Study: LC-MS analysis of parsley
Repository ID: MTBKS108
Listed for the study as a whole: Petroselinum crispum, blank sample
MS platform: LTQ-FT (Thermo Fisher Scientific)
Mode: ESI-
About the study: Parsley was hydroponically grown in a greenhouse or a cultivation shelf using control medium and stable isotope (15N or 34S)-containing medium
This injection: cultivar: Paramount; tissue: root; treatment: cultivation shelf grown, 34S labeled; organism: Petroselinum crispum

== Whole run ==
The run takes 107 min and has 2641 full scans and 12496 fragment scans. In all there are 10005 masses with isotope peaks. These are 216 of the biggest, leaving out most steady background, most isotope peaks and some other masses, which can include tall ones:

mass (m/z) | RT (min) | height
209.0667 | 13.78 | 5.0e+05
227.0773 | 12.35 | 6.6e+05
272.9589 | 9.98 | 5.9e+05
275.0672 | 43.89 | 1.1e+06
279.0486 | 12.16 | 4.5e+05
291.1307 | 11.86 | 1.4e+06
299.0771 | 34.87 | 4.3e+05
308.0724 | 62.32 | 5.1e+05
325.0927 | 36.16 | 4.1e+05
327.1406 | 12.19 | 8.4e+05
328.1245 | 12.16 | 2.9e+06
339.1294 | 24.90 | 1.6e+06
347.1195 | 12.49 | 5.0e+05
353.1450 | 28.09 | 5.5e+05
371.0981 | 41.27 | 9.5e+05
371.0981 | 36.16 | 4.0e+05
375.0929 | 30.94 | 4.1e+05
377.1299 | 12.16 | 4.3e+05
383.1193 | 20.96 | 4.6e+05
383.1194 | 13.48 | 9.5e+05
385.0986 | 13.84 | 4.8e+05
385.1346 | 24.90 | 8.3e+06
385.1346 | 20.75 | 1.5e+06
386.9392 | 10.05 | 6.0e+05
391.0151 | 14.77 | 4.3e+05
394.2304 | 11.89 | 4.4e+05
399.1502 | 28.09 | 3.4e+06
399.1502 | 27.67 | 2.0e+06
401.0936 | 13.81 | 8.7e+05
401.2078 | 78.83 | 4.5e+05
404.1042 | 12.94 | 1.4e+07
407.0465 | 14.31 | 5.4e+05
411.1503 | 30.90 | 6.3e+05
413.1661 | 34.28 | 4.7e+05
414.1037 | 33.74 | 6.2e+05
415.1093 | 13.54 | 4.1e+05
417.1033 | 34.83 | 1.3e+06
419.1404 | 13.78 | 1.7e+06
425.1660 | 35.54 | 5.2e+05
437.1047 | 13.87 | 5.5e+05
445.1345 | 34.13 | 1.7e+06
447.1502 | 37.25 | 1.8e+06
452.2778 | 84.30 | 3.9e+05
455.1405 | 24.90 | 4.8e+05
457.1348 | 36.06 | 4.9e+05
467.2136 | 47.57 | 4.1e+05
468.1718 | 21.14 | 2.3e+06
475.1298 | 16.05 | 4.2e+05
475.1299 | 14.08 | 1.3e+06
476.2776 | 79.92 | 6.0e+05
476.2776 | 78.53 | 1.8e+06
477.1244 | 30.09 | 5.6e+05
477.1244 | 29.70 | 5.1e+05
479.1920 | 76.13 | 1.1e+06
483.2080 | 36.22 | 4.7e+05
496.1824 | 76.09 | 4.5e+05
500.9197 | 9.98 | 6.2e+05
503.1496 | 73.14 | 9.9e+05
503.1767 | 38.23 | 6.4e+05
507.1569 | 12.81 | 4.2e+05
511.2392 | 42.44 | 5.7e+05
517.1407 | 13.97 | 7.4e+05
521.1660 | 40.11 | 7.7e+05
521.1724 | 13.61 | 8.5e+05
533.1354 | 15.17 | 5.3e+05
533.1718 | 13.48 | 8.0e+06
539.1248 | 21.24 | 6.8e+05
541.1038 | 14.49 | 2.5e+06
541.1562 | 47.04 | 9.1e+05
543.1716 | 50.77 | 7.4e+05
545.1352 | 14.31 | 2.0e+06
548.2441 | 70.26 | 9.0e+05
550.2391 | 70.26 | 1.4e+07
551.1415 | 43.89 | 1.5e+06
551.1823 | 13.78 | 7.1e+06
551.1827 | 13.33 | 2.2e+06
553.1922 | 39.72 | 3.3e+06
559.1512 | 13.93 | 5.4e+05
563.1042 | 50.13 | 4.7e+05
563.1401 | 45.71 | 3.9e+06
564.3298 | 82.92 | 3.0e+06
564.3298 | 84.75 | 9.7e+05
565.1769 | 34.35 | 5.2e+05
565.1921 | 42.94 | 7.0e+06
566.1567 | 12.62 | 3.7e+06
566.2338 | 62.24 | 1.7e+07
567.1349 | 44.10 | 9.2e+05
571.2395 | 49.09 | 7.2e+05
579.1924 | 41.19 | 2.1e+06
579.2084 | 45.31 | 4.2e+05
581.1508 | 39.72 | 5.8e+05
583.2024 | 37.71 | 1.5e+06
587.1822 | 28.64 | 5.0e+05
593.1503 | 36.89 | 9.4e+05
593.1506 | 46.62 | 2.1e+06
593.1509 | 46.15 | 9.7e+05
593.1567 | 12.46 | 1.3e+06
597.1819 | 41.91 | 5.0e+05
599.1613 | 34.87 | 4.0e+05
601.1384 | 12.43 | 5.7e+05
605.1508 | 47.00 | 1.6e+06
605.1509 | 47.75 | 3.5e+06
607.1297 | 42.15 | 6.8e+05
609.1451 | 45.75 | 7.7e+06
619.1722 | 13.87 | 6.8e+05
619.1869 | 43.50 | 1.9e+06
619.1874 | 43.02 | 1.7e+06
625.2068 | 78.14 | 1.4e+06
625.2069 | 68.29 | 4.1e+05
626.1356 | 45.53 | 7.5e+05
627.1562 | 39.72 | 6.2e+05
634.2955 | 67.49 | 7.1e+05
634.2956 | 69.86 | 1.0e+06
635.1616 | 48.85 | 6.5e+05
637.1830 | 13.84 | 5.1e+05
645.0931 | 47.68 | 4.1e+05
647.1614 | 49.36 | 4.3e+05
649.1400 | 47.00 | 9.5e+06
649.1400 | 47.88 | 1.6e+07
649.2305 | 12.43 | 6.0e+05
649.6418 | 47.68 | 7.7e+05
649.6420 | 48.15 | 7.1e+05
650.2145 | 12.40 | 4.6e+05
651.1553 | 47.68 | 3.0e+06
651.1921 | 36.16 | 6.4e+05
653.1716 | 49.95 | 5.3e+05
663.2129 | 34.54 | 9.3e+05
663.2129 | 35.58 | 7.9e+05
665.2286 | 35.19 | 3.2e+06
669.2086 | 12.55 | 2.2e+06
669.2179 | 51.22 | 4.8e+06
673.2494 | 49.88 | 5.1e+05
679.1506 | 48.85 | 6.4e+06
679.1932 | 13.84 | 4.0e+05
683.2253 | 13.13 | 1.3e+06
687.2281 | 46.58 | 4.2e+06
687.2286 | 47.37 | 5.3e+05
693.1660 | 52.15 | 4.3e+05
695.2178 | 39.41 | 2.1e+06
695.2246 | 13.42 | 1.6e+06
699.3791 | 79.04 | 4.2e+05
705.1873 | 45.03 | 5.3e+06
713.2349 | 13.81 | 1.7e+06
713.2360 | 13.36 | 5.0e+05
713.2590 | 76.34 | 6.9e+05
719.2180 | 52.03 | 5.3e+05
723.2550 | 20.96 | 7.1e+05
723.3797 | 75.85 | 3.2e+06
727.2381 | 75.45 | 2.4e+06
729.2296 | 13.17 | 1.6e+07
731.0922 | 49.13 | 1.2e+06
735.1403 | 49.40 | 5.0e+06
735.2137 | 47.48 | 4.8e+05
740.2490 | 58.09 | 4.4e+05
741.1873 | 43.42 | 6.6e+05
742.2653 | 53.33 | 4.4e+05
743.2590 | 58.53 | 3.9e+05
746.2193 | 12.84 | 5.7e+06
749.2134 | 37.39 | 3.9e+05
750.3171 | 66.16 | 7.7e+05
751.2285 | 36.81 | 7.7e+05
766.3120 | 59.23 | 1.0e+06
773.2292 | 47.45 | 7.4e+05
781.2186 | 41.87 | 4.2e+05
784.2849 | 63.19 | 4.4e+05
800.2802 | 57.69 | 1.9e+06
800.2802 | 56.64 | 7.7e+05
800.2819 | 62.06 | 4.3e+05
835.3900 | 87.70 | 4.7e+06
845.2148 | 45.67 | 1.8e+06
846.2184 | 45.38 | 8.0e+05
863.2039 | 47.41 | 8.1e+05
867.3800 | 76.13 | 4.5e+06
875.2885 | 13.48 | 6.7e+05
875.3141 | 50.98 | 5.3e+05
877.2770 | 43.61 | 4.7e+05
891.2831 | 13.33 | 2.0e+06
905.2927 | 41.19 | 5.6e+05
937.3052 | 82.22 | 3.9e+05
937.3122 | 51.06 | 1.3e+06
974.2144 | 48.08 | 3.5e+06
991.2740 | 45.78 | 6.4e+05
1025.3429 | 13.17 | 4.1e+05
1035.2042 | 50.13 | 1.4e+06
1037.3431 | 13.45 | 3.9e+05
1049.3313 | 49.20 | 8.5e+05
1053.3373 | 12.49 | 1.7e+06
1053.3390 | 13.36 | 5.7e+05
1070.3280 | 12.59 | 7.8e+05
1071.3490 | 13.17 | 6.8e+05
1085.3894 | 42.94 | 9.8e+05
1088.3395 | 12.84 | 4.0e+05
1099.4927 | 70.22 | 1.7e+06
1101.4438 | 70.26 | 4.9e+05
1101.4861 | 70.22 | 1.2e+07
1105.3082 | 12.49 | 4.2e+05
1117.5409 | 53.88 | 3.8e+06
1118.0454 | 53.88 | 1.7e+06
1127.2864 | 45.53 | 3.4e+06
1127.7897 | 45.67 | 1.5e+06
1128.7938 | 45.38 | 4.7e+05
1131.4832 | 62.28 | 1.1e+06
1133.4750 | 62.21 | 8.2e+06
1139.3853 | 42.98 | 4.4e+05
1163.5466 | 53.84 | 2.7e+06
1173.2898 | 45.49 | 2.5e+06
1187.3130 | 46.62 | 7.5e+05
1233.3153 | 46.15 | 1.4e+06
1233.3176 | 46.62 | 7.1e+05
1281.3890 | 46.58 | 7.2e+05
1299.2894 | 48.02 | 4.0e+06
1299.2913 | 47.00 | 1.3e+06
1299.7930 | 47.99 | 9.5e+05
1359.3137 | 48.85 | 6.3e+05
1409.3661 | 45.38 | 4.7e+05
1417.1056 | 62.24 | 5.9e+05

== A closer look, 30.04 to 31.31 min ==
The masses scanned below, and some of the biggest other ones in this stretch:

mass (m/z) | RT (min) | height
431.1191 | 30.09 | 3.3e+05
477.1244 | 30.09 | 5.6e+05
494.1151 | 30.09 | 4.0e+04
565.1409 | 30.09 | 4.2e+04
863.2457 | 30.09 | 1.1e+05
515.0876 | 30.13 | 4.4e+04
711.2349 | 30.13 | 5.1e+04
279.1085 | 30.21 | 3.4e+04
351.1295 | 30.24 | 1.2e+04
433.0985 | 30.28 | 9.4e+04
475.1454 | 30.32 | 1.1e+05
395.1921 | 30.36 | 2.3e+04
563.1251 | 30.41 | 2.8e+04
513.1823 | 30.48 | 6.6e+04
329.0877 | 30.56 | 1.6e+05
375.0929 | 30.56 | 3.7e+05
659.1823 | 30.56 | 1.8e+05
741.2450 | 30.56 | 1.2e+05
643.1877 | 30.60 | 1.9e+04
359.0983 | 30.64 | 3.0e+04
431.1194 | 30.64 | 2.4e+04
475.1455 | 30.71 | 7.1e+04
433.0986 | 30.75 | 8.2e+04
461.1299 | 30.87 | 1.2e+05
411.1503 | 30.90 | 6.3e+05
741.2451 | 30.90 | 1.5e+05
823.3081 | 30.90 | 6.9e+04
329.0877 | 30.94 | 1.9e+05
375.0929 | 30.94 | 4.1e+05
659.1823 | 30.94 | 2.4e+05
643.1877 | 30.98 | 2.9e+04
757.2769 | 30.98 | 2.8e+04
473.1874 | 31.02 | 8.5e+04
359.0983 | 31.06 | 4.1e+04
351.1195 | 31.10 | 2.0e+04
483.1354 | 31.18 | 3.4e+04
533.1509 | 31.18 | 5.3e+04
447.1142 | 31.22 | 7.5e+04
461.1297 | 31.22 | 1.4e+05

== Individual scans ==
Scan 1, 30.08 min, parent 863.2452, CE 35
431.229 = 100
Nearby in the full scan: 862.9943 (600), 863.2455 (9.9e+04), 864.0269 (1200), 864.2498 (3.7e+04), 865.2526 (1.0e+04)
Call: Tentative composition C36H47O24-. A better scan would help confirm this.
Peaks: 431.229 = C21H35O9-

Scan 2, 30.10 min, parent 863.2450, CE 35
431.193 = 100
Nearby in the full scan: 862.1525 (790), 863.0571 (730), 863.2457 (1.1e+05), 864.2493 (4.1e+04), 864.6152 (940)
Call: Tentative composition C36H47O24-. A better scan would help confirm this.
Peaks: 431.193 = C20H31O10-

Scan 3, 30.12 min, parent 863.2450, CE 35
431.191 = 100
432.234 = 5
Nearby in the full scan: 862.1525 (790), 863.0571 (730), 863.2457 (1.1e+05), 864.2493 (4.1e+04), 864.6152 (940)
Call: Tentative composition C36H47O24-. A better scan would help confirm this.
Peaks: 431.191 = C20H31O10-

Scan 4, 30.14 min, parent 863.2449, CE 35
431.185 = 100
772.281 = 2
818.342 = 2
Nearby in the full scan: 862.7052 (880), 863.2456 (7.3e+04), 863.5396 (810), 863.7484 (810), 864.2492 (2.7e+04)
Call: Tentative composition C36H47O24-. A better scan would help confirm this.
Peaks: 431.185 = C27H27O5-

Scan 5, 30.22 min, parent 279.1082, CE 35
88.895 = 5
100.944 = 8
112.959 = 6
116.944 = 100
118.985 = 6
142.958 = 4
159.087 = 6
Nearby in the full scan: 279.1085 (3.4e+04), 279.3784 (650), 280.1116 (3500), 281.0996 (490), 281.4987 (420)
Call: Tentative composition C11H19O8-. A better scan would help confirm this. Much of the strong signal is not assigned to this ion.

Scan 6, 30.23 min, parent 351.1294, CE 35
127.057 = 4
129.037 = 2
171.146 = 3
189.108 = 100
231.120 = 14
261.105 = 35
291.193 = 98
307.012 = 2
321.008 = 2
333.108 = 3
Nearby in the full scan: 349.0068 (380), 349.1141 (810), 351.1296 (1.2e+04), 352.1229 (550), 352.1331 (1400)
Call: Ion formula C14H23O10-; adduct and structure open. A better scan would help confirm this. Much of the strong signal is not assigned to this ion.

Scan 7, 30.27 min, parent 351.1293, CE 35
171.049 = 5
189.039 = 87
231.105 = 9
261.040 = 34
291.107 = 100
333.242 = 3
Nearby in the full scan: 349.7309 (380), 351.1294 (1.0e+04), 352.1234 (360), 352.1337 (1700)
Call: Ion formula C14H23O10-; adduct and structure open. A better scan would help confirm this.

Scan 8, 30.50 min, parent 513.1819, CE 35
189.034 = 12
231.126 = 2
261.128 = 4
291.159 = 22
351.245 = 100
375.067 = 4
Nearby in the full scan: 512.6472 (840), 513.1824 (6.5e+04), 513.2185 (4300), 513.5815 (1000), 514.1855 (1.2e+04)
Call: Ion formula C20H33O15-; adduct and structure open. A better scan would help confirm this. Much of the strong signal is not assigned to this ion.

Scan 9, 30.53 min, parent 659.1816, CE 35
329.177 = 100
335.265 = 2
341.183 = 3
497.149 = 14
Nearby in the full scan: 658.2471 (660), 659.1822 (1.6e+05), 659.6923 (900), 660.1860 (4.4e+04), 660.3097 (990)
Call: Tentative composition C28H35O18-.

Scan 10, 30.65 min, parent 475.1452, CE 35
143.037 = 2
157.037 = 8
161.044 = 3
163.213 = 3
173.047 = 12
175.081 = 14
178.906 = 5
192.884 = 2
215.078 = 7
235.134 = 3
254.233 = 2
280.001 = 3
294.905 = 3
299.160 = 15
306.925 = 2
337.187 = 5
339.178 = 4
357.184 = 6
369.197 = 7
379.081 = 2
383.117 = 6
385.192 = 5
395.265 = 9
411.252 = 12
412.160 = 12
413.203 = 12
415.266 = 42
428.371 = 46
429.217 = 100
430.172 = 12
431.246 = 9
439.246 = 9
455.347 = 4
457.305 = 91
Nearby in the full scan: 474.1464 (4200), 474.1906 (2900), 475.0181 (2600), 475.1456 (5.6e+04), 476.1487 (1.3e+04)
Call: Tentative composition C20H27O13-. A better scan would help confirm this. Much of the strong signal is not assigned to this ion.

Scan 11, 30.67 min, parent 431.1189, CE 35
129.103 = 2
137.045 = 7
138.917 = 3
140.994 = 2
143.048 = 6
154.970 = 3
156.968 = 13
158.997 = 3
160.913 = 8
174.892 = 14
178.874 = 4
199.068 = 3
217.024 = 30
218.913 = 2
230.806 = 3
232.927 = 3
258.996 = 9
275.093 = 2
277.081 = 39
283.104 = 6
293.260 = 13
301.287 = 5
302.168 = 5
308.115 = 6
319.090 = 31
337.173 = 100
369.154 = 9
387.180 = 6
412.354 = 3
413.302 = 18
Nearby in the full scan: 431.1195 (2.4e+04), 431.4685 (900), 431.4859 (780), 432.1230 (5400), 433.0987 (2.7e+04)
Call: Ion formula C18H23O12-; adduct and structure open. A better scan would help confirm this. Much of the strong signal is not assigned to this ion.

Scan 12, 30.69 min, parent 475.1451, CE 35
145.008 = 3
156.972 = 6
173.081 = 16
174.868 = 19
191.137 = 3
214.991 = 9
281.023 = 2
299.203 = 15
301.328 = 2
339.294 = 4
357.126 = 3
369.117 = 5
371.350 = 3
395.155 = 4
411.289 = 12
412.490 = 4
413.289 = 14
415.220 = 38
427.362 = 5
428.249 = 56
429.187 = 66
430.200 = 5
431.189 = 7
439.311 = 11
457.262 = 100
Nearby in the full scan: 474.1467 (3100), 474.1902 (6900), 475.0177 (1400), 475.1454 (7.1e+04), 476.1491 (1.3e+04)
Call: Tentative composition C20H27O13-. A better scan would help confirm this. Much of the strong signal is not assigned to this ion.

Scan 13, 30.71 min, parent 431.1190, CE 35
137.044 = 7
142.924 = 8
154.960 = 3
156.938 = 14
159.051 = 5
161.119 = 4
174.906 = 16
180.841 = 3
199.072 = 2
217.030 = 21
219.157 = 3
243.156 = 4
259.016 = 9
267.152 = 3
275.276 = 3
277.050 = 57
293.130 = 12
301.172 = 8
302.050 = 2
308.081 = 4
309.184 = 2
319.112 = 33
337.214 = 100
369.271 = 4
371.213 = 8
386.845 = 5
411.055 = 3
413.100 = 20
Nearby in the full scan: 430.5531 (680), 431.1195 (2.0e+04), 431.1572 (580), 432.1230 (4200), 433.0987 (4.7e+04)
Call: Ion formula C18H23O12-; adduct and structure open. A better scan would help confirm this. Much of the strong signal is not assigned to this ion.

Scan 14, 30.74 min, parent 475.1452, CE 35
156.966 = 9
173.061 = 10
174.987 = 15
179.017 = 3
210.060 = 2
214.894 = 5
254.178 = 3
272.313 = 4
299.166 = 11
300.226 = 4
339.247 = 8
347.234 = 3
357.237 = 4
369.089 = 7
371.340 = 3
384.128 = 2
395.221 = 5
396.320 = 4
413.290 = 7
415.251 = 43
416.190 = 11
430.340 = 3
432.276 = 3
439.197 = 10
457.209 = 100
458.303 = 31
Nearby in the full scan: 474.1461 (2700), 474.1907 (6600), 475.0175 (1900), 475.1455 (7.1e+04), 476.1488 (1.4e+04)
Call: Tentative composition C20H27O13-. A better scan would help confirm this. Much of the strong signal is not assigned to this ion.

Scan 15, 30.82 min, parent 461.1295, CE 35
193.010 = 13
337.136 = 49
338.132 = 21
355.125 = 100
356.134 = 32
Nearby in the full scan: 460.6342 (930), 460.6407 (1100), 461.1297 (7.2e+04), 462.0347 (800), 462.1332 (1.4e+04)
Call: Formula: undetermined. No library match.

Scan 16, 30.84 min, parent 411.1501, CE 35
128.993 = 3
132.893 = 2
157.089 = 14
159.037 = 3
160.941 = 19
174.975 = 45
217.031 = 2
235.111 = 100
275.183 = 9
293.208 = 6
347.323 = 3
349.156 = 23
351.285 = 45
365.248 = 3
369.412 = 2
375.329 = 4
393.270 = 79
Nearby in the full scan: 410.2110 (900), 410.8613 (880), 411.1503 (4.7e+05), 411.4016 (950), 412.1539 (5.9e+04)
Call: Tentative composition C16H27O12-. A better scan would help confirm this. Much of the strong signal is not assigned to this ion.

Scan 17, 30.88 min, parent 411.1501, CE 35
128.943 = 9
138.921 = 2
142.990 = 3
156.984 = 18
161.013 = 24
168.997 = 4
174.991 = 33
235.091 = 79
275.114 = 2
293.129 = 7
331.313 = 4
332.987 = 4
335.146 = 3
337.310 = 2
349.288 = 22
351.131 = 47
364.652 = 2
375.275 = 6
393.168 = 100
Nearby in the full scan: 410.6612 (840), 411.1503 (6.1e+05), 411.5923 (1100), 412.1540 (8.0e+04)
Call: Tentative composition C16H27O12-. A better scan would help confirm this. Much of the strong signal is not assigned to this ion.

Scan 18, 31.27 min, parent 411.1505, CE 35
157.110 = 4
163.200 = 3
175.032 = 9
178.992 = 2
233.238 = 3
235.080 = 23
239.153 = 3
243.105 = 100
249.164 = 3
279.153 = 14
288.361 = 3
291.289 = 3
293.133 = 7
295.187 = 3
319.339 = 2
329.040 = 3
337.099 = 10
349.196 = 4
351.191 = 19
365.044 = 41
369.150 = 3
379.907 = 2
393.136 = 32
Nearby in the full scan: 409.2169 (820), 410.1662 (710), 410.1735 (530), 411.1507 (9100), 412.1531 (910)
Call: Tentative composition C16H27O12-. This ion alone may not settle the call.

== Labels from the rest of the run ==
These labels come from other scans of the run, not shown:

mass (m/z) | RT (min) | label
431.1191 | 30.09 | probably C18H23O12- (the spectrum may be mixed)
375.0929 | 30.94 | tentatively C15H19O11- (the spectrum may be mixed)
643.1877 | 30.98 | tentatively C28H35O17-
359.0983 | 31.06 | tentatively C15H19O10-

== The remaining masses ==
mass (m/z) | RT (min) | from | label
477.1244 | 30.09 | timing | probably [M+HCOO]- of the molecule that gives 431.1191 (C18H24O12)
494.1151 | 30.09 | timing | probably [M+NO3]- of the molecule that gives 431.1191 (C18H24O12)
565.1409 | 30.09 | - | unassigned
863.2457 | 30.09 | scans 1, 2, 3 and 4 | tentatively C36H47O24-
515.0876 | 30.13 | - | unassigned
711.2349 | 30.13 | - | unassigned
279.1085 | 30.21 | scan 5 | tentatively C11H19O8- (the spectrum may be mixed)
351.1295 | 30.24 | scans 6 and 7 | probably C14H23O10- (the spectrum may be mixed)
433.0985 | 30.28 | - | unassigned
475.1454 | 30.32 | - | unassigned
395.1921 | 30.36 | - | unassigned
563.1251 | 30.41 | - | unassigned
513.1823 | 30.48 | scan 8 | probably C20H33O15- (the spectrum may be mixed)
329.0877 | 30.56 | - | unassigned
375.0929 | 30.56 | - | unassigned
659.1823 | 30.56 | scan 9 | tentatively C28H35O18-
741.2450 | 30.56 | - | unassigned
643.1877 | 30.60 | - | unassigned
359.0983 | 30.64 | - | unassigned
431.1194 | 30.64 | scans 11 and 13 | probably C18H23O12- (the spectrum may be mixed)
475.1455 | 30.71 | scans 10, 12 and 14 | tentatively C20H27O13- (the spectrum may be mixed)
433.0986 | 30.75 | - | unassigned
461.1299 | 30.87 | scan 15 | unassigned
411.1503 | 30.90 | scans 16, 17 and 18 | tentatively C16H27O12- (the spectrum may be mixed)
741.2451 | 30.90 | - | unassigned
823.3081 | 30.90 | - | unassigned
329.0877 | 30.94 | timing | probably [M-H]- of the molecule that gives 375.0929 (tentatively C14H18O9)
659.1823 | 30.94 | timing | probably [2M-H]- of the molecule that gives 375.0929 (tentatively C14H18O9)
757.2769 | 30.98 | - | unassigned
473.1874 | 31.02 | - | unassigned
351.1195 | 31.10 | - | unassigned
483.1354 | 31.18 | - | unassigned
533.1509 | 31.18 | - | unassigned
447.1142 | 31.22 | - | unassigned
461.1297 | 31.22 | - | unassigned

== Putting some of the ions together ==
- At 30.09 min, 3 masses probably come from one molecule, C18H24O12: 431.1191 [M-H]-, 477.1244 [M+HCOO]- and 494.1151 [M+NO3]-.
- At 30.94 min, 3 masses probably come from one molecule, C14H18O9: 375.0929 [M+HCOO]-, 329.0877 [M-H]- and 659.1823 [2M-H]-.